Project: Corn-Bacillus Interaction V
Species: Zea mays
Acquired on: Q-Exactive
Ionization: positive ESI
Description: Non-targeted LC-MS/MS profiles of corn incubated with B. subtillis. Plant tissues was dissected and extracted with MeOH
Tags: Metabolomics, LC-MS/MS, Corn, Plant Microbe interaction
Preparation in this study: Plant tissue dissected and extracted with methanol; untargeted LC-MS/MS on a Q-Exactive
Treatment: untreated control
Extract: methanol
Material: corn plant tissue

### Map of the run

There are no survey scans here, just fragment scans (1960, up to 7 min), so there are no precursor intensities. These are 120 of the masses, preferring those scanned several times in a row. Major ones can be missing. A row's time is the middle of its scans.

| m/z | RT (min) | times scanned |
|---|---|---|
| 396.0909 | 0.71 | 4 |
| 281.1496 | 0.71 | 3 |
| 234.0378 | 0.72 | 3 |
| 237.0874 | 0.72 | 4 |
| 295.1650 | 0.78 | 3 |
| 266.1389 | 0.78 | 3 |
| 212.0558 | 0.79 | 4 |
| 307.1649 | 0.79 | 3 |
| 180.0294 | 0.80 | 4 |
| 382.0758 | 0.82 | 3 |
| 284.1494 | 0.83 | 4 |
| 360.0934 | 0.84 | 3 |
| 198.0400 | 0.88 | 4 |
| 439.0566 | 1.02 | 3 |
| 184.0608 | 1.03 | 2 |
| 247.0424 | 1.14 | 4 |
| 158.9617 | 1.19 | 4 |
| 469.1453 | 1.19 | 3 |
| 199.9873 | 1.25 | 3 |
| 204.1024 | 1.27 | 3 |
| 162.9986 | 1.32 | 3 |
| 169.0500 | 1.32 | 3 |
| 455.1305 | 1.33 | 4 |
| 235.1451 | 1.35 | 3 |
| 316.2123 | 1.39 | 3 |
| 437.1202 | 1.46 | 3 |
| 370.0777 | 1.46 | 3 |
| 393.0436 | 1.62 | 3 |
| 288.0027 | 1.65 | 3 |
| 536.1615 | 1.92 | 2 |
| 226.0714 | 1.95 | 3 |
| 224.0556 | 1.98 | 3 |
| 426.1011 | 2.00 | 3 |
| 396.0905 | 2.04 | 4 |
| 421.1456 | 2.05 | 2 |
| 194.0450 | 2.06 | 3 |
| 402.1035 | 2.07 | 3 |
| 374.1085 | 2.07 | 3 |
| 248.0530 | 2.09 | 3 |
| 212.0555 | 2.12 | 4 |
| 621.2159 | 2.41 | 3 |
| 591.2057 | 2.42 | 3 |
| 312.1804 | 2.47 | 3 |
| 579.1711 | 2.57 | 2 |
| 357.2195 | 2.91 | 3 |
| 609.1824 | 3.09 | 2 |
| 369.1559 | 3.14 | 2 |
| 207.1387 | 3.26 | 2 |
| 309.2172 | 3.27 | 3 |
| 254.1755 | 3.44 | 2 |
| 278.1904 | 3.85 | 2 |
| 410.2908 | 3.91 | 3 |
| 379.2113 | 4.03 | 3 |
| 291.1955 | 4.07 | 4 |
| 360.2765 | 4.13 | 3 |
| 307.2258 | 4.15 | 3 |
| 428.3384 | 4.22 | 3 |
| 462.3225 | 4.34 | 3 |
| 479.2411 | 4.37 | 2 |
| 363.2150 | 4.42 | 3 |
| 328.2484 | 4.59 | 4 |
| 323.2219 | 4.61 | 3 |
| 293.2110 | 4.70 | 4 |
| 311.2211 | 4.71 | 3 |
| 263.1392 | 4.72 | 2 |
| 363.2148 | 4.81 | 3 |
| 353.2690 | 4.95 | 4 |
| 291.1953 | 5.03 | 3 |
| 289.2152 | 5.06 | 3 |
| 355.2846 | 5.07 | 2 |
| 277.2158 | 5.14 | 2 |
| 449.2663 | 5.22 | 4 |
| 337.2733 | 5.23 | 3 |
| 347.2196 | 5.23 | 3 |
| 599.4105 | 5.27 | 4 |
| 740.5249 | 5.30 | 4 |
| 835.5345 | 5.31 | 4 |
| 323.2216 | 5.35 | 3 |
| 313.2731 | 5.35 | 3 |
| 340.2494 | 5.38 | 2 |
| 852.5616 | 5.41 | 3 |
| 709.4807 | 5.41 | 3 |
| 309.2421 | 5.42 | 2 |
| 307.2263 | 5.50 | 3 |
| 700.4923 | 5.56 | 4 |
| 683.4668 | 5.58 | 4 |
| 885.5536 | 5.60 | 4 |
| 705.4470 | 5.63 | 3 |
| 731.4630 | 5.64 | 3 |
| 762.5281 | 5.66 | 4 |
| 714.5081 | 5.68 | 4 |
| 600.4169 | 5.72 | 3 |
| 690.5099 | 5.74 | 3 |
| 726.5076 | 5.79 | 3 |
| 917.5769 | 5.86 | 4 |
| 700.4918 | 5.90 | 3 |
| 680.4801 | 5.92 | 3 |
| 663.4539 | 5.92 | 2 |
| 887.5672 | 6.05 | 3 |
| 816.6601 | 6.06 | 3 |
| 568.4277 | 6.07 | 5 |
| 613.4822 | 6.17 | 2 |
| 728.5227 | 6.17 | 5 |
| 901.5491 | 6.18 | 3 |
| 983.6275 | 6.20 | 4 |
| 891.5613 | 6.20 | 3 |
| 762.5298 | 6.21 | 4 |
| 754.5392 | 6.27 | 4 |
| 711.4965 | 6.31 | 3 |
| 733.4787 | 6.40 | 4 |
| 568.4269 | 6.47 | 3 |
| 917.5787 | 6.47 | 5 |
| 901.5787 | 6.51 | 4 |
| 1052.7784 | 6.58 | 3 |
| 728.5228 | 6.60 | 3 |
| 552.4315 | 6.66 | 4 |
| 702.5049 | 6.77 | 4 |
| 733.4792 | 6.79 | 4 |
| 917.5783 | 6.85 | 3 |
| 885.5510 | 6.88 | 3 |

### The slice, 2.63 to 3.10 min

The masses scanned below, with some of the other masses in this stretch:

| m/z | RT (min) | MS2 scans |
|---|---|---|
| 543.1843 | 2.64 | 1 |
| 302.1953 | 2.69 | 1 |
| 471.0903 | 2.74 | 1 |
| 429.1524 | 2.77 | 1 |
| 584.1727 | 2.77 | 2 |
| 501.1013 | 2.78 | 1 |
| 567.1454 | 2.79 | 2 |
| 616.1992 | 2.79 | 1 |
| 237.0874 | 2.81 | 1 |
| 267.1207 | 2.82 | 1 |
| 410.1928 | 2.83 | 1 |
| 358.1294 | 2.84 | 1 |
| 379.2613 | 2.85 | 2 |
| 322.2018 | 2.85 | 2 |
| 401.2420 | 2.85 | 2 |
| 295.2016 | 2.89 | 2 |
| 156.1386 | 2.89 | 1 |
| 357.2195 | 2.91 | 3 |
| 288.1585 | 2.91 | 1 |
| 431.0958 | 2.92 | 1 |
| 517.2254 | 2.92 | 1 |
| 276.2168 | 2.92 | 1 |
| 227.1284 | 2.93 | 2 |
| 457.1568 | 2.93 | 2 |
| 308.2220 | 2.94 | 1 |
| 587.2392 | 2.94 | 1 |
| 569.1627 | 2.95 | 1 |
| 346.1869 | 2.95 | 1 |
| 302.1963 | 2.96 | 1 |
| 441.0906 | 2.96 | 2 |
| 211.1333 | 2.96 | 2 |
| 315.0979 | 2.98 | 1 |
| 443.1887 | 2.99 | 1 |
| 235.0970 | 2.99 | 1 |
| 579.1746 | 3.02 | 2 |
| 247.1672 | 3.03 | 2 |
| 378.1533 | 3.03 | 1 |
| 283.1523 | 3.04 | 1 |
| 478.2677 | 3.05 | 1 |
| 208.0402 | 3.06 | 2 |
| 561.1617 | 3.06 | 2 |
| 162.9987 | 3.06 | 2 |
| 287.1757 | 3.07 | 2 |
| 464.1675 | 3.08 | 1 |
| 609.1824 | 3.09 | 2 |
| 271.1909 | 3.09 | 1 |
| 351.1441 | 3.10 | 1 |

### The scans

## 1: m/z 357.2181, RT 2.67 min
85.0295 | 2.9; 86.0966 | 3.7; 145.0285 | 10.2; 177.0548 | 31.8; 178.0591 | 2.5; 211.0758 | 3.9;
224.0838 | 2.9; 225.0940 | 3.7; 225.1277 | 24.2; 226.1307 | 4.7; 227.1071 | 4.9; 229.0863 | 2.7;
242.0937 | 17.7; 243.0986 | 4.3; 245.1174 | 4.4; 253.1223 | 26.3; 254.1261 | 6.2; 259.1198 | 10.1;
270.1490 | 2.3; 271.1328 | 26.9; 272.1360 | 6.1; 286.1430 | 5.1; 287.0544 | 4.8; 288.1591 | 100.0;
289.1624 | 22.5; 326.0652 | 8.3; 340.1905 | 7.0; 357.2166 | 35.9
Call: Tentative formulas, best first: C21H29N2O3+, score 0.88. The first would be C21H28N2O3 as [M+H]+. If C21H29N2O3+: assigned ions: 340.1905 C21H26NO3+, 288.1591 C17H22NO3+, 286.1430 C17H20NO3+, 271.1328 C17H19O3+, 253.1223 C17H17O2+, 245.1174 C15H17O3+, 227.1071 C15H15O2+, 225.1277 C16H17O+, 177.0548 C10H9O3+, 145.0285 C9H5O2+. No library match.

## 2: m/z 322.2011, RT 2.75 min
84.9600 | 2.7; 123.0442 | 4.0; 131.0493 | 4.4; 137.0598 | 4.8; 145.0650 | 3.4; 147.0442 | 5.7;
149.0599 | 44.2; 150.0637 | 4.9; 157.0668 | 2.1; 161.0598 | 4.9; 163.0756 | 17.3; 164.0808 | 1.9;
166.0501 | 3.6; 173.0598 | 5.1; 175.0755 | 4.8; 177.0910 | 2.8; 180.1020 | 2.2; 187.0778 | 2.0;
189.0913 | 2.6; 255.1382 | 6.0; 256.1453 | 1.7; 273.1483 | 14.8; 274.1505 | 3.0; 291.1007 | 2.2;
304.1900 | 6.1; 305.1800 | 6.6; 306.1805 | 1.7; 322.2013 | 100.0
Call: Composition C18H28NO4+; not identified further.
Assigned peaks:
123.0442 C7H7O2+
131.0493 C9H7O+
137.0598 C8H9O2+
145.0650 C10H9O+
147.0442 C9H7O2+
149.0599 C9H9O2+
161.0598 C10H9O2+
163.0756 C10H11O2+
166.0501 C8H8NO3+
173.0598 C11H9O2+
175.0755 C11H11O2+
177.0910 C11H13O2+
180.1020 C10H14NO2+
189.0913 C12H13O2+
255.1382 C17H19O2+
273.1483 C17H21O3+
304.1900 C18H26NO3+ loss of H2O
322.2013 precursor

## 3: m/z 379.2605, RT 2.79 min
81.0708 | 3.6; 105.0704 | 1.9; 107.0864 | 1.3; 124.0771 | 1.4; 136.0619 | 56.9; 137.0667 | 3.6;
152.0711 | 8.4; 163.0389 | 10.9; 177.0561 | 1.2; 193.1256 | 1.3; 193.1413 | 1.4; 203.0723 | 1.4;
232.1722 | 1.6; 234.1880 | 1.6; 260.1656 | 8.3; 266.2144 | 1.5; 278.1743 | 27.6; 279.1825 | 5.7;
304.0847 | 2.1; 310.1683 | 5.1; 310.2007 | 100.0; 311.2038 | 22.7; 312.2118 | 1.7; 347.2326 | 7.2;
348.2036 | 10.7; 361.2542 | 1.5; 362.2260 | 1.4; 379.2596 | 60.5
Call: Small ions: 152.0711 C8H10NO2+, 136.0619 C5H6N5+. Commonly read as 136.0619 (protonated adenine), though other structures fit. No formula scored well. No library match.

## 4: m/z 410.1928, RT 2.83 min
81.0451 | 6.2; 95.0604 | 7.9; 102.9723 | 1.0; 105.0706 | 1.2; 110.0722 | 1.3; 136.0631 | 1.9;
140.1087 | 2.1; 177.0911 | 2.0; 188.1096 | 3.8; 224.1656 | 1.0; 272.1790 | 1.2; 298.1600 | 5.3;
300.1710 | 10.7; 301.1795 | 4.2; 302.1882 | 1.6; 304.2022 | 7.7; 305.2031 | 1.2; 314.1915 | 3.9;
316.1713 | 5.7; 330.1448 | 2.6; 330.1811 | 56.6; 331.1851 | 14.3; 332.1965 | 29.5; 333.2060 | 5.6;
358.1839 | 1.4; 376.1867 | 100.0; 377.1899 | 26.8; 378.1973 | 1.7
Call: Small ions: 95.0604 C5H7N2+, 81.0451 C4H5N2+. Tentative formulas, best first: C19H28N3O7+, score 0.17. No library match.

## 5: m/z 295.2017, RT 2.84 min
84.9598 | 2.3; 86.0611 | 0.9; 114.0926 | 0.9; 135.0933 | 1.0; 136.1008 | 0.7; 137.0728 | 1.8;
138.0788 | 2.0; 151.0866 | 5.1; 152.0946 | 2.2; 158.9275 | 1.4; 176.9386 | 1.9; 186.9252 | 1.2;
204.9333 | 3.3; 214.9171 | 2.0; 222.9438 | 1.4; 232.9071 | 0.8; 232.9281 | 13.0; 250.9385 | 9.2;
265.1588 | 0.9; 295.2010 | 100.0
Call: Tentative composition C16H27N2O3+. This ion alone may not settle the call.

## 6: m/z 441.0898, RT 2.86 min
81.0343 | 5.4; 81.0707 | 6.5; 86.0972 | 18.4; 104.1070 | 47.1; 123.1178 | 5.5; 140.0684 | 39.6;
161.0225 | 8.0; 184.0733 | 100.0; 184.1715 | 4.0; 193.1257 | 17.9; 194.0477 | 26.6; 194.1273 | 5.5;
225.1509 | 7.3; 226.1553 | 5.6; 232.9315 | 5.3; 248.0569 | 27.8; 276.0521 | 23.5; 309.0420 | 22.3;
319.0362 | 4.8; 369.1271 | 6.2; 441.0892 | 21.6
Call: Small ions: 104.1070 C5H14NO+, 86.0972 C5H12N+, 81.0707 C6H9+, 81.0343 C5H5O+. Commonly read as 104.1070 (choline), though other structures fit. No formula scored well. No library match.

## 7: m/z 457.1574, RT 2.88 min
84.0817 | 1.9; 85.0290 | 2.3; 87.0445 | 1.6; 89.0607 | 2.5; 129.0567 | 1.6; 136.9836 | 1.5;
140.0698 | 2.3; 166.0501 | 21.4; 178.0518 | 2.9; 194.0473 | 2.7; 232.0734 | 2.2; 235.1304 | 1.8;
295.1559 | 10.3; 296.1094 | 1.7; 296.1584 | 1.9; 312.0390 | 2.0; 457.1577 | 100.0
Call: [M+H]+ of C18H24N4O10, probably COC(=O)C1=CC(N=[N+]=[N-])C(NC(C)=O)C(C(OC(C)=O)C(COC(C)=O)OC(C)=O)O1.
Candidates for C18H24N4O10 [M+H]+, with the chance of each:
COC(=O)C1=CC(N=[N+]=[N-])C(NC(C)=O)C(C(OC(C)=O)C(COC(C)=O)OC(C)=O)O1 (70%)
none of these (30%)
Assigned peaks:
84.0817 C5H10N+
85.0290 C4H5O2+
87.0445 C4H7O2+
89.0607 C4H9O2+
166.0501 C8H8NO3+
296.1094 C9H18N3O8+
457.1577 precursor

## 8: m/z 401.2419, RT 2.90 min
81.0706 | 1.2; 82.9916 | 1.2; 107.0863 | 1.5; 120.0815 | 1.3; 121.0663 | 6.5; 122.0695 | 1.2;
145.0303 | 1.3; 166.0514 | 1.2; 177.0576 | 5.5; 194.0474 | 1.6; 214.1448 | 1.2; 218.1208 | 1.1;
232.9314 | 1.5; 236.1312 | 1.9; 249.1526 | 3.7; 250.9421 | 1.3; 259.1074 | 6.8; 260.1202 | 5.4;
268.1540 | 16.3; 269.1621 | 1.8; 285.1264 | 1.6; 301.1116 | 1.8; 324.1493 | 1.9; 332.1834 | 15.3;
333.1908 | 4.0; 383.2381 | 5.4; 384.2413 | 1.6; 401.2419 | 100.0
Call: Small ions: 120.0815 C8H10N+, 107.0863 C8H11+, 81.0706 C6H9+. No formula scored well. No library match.

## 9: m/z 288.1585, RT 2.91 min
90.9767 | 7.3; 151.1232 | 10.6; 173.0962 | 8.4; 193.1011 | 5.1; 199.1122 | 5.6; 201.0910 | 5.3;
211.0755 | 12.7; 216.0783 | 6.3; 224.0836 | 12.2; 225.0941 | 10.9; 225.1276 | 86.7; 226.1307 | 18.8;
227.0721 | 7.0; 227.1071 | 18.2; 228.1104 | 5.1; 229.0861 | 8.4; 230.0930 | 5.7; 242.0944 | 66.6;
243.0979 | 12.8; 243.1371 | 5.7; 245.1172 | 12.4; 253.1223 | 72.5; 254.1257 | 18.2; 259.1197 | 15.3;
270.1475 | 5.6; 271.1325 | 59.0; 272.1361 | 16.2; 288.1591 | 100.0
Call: Tentative composition C17H22NO3+.
Assigned peaks:
173.0962 C12H13O+
193.1011 C15H13+
199.1122 C14H15O+ loss of C3H7NO2
201.0910 C13H13O2+ loss of C4H9NO
211.0755 C14H11O2+
224.0836 C15H12O2+•
225.1276 C16H17O+ loss of CH5NO2
227.1071 C15H15O2+ loss of C2H7NO
229.0861 C14H13O3+ loss of C3H9N
242.0944 C15H14O3+•
243.1371 C16H19O2+ loss of CH3NO
245.1172 C15H17O3+ loss of C2H5N
253.1223 C17H17O2+ loss of H2O + NH3
259.1197 C15H17NO3+•
271.1325 C17H19O3+ loss of NH3
288.1591 precursor

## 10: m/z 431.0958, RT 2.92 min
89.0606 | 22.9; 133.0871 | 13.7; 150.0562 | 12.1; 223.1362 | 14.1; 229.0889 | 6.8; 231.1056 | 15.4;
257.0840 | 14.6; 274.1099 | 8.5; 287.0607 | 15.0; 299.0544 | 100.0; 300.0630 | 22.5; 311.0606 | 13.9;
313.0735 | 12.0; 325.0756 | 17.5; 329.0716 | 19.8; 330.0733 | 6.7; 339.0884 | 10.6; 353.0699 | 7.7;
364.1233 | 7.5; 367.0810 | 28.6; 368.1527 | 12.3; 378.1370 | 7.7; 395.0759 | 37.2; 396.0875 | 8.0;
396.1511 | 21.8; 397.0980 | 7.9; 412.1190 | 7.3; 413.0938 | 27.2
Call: Ion C21H19O10+, likely [M+H]+ of C21H18O10; structure open. A better scan would help confirm this.
Assigned peaks:
89.0606 C4H9O2+
299.0544 C16H11O6+
300.0630 C16H12O6+•
339.0884 C19H15O6+ loss of C2H4O4
367.0810 C20H15O7+ loss of CH2O2 + H2O
395.0759 C21H15O8+ loss of 2 H2O

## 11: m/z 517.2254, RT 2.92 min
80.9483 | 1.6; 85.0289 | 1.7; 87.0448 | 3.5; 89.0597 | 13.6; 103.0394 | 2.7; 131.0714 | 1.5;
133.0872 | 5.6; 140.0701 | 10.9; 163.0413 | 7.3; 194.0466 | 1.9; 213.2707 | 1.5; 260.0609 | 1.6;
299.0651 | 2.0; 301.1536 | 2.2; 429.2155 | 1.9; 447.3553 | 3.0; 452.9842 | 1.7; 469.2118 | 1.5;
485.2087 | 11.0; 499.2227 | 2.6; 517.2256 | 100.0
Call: Tentative composition C22H38NaO12+. A better scan would help confirm this.

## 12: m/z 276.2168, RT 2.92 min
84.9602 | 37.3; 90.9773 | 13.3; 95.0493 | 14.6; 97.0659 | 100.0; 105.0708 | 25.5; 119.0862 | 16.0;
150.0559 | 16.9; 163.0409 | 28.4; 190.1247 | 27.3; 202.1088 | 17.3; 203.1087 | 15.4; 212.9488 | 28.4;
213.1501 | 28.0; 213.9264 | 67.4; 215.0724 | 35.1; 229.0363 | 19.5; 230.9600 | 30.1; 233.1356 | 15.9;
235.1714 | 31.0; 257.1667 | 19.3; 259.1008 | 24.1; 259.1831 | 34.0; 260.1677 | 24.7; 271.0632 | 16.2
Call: No formula scored well. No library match.

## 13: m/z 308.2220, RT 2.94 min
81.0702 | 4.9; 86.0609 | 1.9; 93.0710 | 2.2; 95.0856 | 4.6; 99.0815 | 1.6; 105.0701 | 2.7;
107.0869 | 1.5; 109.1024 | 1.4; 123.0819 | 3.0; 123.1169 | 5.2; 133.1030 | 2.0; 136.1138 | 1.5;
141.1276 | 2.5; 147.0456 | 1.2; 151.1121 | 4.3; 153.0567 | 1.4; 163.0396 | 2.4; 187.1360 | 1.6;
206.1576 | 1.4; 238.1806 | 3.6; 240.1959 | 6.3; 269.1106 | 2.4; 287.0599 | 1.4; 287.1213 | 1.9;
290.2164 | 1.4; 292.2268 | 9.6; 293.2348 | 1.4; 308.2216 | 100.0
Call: Composition C18H30NO3+; not identified further.
Assigned peaks:
81.0702 C6H9+
86.0609 C4H8NO+
93.0710 C7H9+
95.0856 C7H11+
99.0815 C6H11O+
105.0701 C8H9+
123.1169 C9H15+
141.1276 C9H17O+
151.1121 C10H15O+
163.0396 C9H7O3+
187.1360 C13H17N+•
238.1806 C14H24NO2+ loss of C4H6O
240.1959 C14H26NO2+ loss of C4H4O
308.2216 precursor

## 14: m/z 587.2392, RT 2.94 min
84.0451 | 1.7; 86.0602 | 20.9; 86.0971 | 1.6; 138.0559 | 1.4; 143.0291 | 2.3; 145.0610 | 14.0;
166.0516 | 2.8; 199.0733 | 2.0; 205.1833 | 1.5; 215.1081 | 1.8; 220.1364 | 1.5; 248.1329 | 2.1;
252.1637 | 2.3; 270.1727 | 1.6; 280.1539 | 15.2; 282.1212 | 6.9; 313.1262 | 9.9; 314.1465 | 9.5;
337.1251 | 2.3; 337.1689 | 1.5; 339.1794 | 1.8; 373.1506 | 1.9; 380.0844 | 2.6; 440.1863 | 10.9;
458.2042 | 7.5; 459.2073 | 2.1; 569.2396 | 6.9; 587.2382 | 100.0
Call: Small ions: 145.0610 C5H9N2O3+, 138.0559 C7H8NO2+, 86.0971 C5H12N+, 86.0602 C4H8NO+, 84.0451 C4H6NO+. No formula scored well. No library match.

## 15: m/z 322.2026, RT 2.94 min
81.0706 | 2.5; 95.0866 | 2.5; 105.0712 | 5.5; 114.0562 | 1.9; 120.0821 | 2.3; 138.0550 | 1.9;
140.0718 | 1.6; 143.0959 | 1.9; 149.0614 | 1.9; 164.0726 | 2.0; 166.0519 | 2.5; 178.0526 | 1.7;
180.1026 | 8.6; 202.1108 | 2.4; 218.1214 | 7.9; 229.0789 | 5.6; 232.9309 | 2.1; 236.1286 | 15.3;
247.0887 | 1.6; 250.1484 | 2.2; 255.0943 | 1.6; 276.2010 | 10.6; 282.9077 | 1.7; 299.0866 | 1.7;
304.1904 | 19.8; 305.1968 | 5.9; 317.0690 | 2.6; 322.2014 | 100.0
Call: Composition C18H28NO4+; not identified further.

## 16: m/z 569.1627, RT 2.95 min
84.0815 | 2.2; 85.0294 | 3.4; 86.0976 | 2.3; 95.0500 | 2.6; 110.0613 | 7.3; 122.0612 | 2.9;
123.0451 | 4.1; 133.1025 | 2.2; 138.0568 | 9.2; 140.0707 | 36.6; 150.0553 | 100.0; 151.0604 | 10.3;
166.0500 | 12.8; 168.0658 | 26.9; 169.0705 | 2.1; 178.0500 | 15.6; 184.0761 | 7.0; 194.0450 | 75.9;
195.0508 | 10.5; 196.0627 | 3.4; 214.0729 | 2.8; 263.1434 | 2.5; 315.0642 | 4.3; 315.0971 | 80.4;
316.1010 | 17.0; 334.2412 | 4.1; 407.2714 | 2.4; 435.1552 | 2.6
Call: Small ions: 168.0658 C8H10NO3+, 140.0707 C7H10NO2+. No formula scored well. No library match.

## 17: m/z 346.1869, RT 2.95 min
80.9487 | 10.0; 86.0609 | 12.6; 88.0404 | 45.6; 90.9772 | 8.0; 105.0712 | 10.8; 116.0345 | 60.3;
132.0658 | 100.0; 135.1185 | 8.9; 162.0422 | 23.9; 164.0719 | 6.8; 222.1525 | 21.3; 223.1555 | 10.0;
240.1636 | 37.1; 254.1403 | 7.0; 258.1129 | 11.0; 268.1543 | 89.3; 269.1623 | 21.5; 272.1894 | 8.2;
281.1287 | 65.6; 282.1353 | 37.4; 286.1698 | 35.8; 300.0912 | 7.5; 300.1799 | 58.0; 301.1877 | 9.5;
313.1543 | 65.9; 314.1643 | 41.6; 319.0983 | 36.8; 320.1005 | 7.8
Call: Tentative composition C17H24N5O3+.
Candidates for C17H23N5O3 [M+H]+, with the chance of each:
COC1(C(=O)O)CCC(c2nc(C)cc(Nc3cc(C)[nH]n3)n2)CC1 (48%)
none of these (52%)
Assigned peaks:
86.0609 C4H8NO+
116.0345 C4H6NO3+
132.0658 C5H10NO3+
162.0422 C8H6N2O2+•
240.1636 C16H20N2+•
254.1403 C14H16N5+ loss of C3H8O3
258.1129 C15H16NO3+ loss of C2H8N4
268.1543 C12H20N4O3+•
269.1623 C12H21N4O3+ loss of C5H3N
282.1353 C15H16N5O+
313.1543 C16H19N5O2+•

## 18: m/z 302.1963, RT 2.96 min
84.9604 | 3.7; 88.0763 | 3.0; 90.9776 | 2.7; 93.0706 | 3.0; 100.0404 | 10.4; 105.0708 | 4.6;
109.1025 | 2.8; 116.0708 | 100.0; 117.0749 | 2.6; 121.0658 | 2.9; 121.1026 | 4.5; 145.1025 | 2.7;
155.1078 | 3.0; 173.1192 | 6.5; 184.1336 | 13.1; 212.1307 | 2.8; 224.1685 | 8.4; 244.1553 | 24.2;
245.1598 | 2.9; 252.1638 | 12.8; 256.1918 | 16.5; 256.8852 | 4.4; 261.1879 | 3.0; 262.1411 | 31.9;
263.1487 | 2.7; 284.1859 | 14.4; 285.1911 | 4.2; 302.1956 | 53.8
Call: Tentative composition C15H28NO5+. This spectrum alone may not be enough to confirm it.
Assigned peaks:
105.0708 C8H9+
184.1336 C10H18NO2+
244.1553 C12H22NO4+ loss of C3H6O
256.1918 C14H26NO3+ loss of CH2O2
284.1859 C15H26NO4+ loss of H2O
302.1956 precursor

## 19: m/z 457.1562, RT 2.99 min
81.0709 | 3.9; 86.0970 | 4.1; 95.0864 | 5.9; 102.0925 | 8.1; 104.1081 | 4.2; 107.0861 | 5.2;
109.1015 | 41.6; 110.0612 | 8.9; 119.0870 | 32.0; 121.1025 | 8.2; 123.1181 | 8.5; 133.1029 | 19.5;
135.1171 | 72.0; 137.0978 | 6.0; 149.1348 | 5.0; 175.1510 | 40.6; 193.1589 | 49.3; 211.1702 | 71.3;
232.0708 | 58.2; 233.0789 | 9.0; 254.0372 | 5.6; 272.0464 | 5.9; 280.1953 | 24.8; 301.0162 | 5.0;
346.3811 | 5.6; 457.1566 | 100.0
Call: Small ions: 135.1171 C10H15+, 109.1015 C8H13+, 107.0861 C8H11+, 95.0864 C7H11+, 86.0970 C5H12N+. No formula scored well. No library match.

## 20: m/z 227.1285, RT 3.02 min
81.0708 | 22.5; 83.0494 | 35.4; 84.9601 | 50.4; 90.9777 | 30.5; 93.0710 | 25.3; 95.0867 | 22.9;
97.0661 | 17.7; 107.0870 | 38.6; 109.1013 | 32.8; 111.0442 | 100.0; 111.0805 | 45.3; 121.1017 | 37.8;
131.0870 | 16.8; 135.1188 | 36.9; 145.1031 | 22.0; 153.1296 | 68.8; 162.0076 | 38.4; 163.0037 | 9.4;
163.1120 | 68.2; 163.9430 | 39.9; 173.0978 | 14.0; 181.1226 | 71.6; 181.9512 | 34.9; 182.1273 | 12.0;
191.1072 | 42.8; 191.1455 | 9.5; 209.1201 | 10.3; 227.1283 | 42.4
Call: Composition C12H19O4+; not identified further. A better scan would help confirm this.

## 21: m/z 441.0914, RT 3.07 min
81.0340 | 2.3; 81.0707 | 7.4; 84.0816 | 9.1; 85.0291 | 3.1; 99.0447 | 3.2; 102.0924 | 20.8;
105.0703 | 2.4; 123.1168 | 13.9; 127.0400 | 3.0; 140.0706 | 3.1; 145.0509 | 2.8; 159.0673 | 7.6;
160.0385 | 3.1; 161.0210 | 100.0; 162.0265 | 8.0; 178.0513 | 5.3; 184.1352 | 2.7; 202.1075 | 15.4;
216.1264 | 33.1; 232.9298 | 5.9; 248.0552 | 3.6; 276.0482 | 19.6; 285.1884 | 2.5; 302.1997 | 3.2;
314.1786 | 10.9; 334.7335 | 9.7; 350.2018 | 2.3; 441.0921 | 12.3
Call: Small ions: 123.1168 C9H15+, 84.0816 C5H10N+, 81.0707 C6H9+. No formula scored well. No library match.

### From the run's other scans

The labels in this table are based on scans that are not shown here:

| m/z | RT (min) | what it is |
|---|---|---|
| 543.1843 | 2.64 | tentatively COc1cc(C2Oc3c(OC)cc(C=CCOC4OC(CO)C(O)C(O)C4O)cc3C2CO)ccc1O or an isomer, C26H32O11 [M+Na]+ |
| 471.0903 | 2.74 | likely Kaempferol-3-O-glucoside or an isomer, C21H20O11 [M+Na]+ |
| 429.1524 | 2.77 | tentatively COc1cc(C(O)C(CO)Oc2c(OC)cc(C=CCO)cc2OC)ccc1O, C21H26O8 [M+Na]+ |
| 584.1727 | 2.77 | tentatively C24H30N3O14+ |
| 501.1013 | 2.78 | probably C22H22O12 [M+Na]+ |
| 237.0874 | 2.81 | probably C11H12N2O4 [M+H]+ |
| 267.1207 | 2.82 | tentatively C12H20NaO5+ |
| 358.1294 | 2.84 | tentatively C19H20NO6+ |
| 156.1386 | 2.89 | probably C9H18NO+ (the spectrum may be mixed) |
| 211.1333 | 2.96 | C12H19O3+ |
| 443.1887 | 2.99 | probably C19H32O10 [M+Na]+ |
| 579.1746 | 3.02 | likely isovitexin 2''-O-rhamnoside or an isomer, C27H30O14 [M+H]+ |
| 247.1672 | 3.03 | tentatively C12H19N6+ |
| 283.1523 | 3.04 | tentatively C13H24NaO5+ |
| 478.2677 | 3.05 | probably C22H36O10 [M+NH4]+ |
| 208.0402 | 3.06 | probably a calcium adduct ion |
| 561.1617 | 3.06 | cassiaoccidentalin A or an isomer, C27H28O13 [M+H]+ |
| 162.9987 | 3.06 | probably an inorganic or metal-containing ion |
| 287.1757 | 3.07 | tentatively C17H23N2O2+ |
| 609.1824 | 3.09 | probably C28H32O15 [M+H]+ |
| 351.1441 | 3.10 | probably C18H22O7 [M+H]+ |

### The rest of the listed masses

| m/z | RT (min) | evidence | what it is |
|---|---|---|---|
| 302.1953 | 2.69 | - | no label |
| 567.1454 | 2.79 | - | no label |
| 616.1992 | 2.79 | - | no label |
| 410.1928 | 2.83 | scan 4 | no label |
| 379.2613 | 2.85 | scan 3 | no label |
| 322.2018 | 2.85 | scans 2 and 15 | C18H28NO4+ |
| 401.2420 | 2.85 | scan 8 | no label |
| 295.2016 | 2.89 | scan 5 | tentatively C16H27N2O3+ |
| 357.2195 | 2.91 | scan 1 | no label |
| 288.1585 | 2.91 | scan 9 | tentatively C17H22NO3+ |
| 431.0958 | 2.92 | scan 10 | probably C21H18O10 [M+H]+ |
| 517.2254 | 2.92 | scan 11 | tentatively C22H38NaO12+ |
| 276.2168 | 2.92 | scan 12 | no label |
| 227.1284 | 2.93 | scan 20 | probably C12H19O4+ |
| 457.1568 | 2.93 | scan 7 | likely COC(=O)C1=CC(N=[N+]=[N-])C(NC(C)=O)C(C(OC(C)=O)C(COC(C)=O)OC(C)=O)O1, C18H24N4O10 [M+H]+ |
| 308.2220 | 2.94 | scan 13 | C18H30NO3+ |
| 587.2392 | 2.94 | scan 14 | no label |
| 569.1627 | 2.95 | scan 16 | no label |
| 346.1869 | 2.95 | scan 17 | tentatively C17H24N5O3+ |
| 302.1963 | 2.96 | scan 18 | tentatively C15H28NO5+ |
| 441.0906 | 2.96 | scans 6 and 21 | no label |
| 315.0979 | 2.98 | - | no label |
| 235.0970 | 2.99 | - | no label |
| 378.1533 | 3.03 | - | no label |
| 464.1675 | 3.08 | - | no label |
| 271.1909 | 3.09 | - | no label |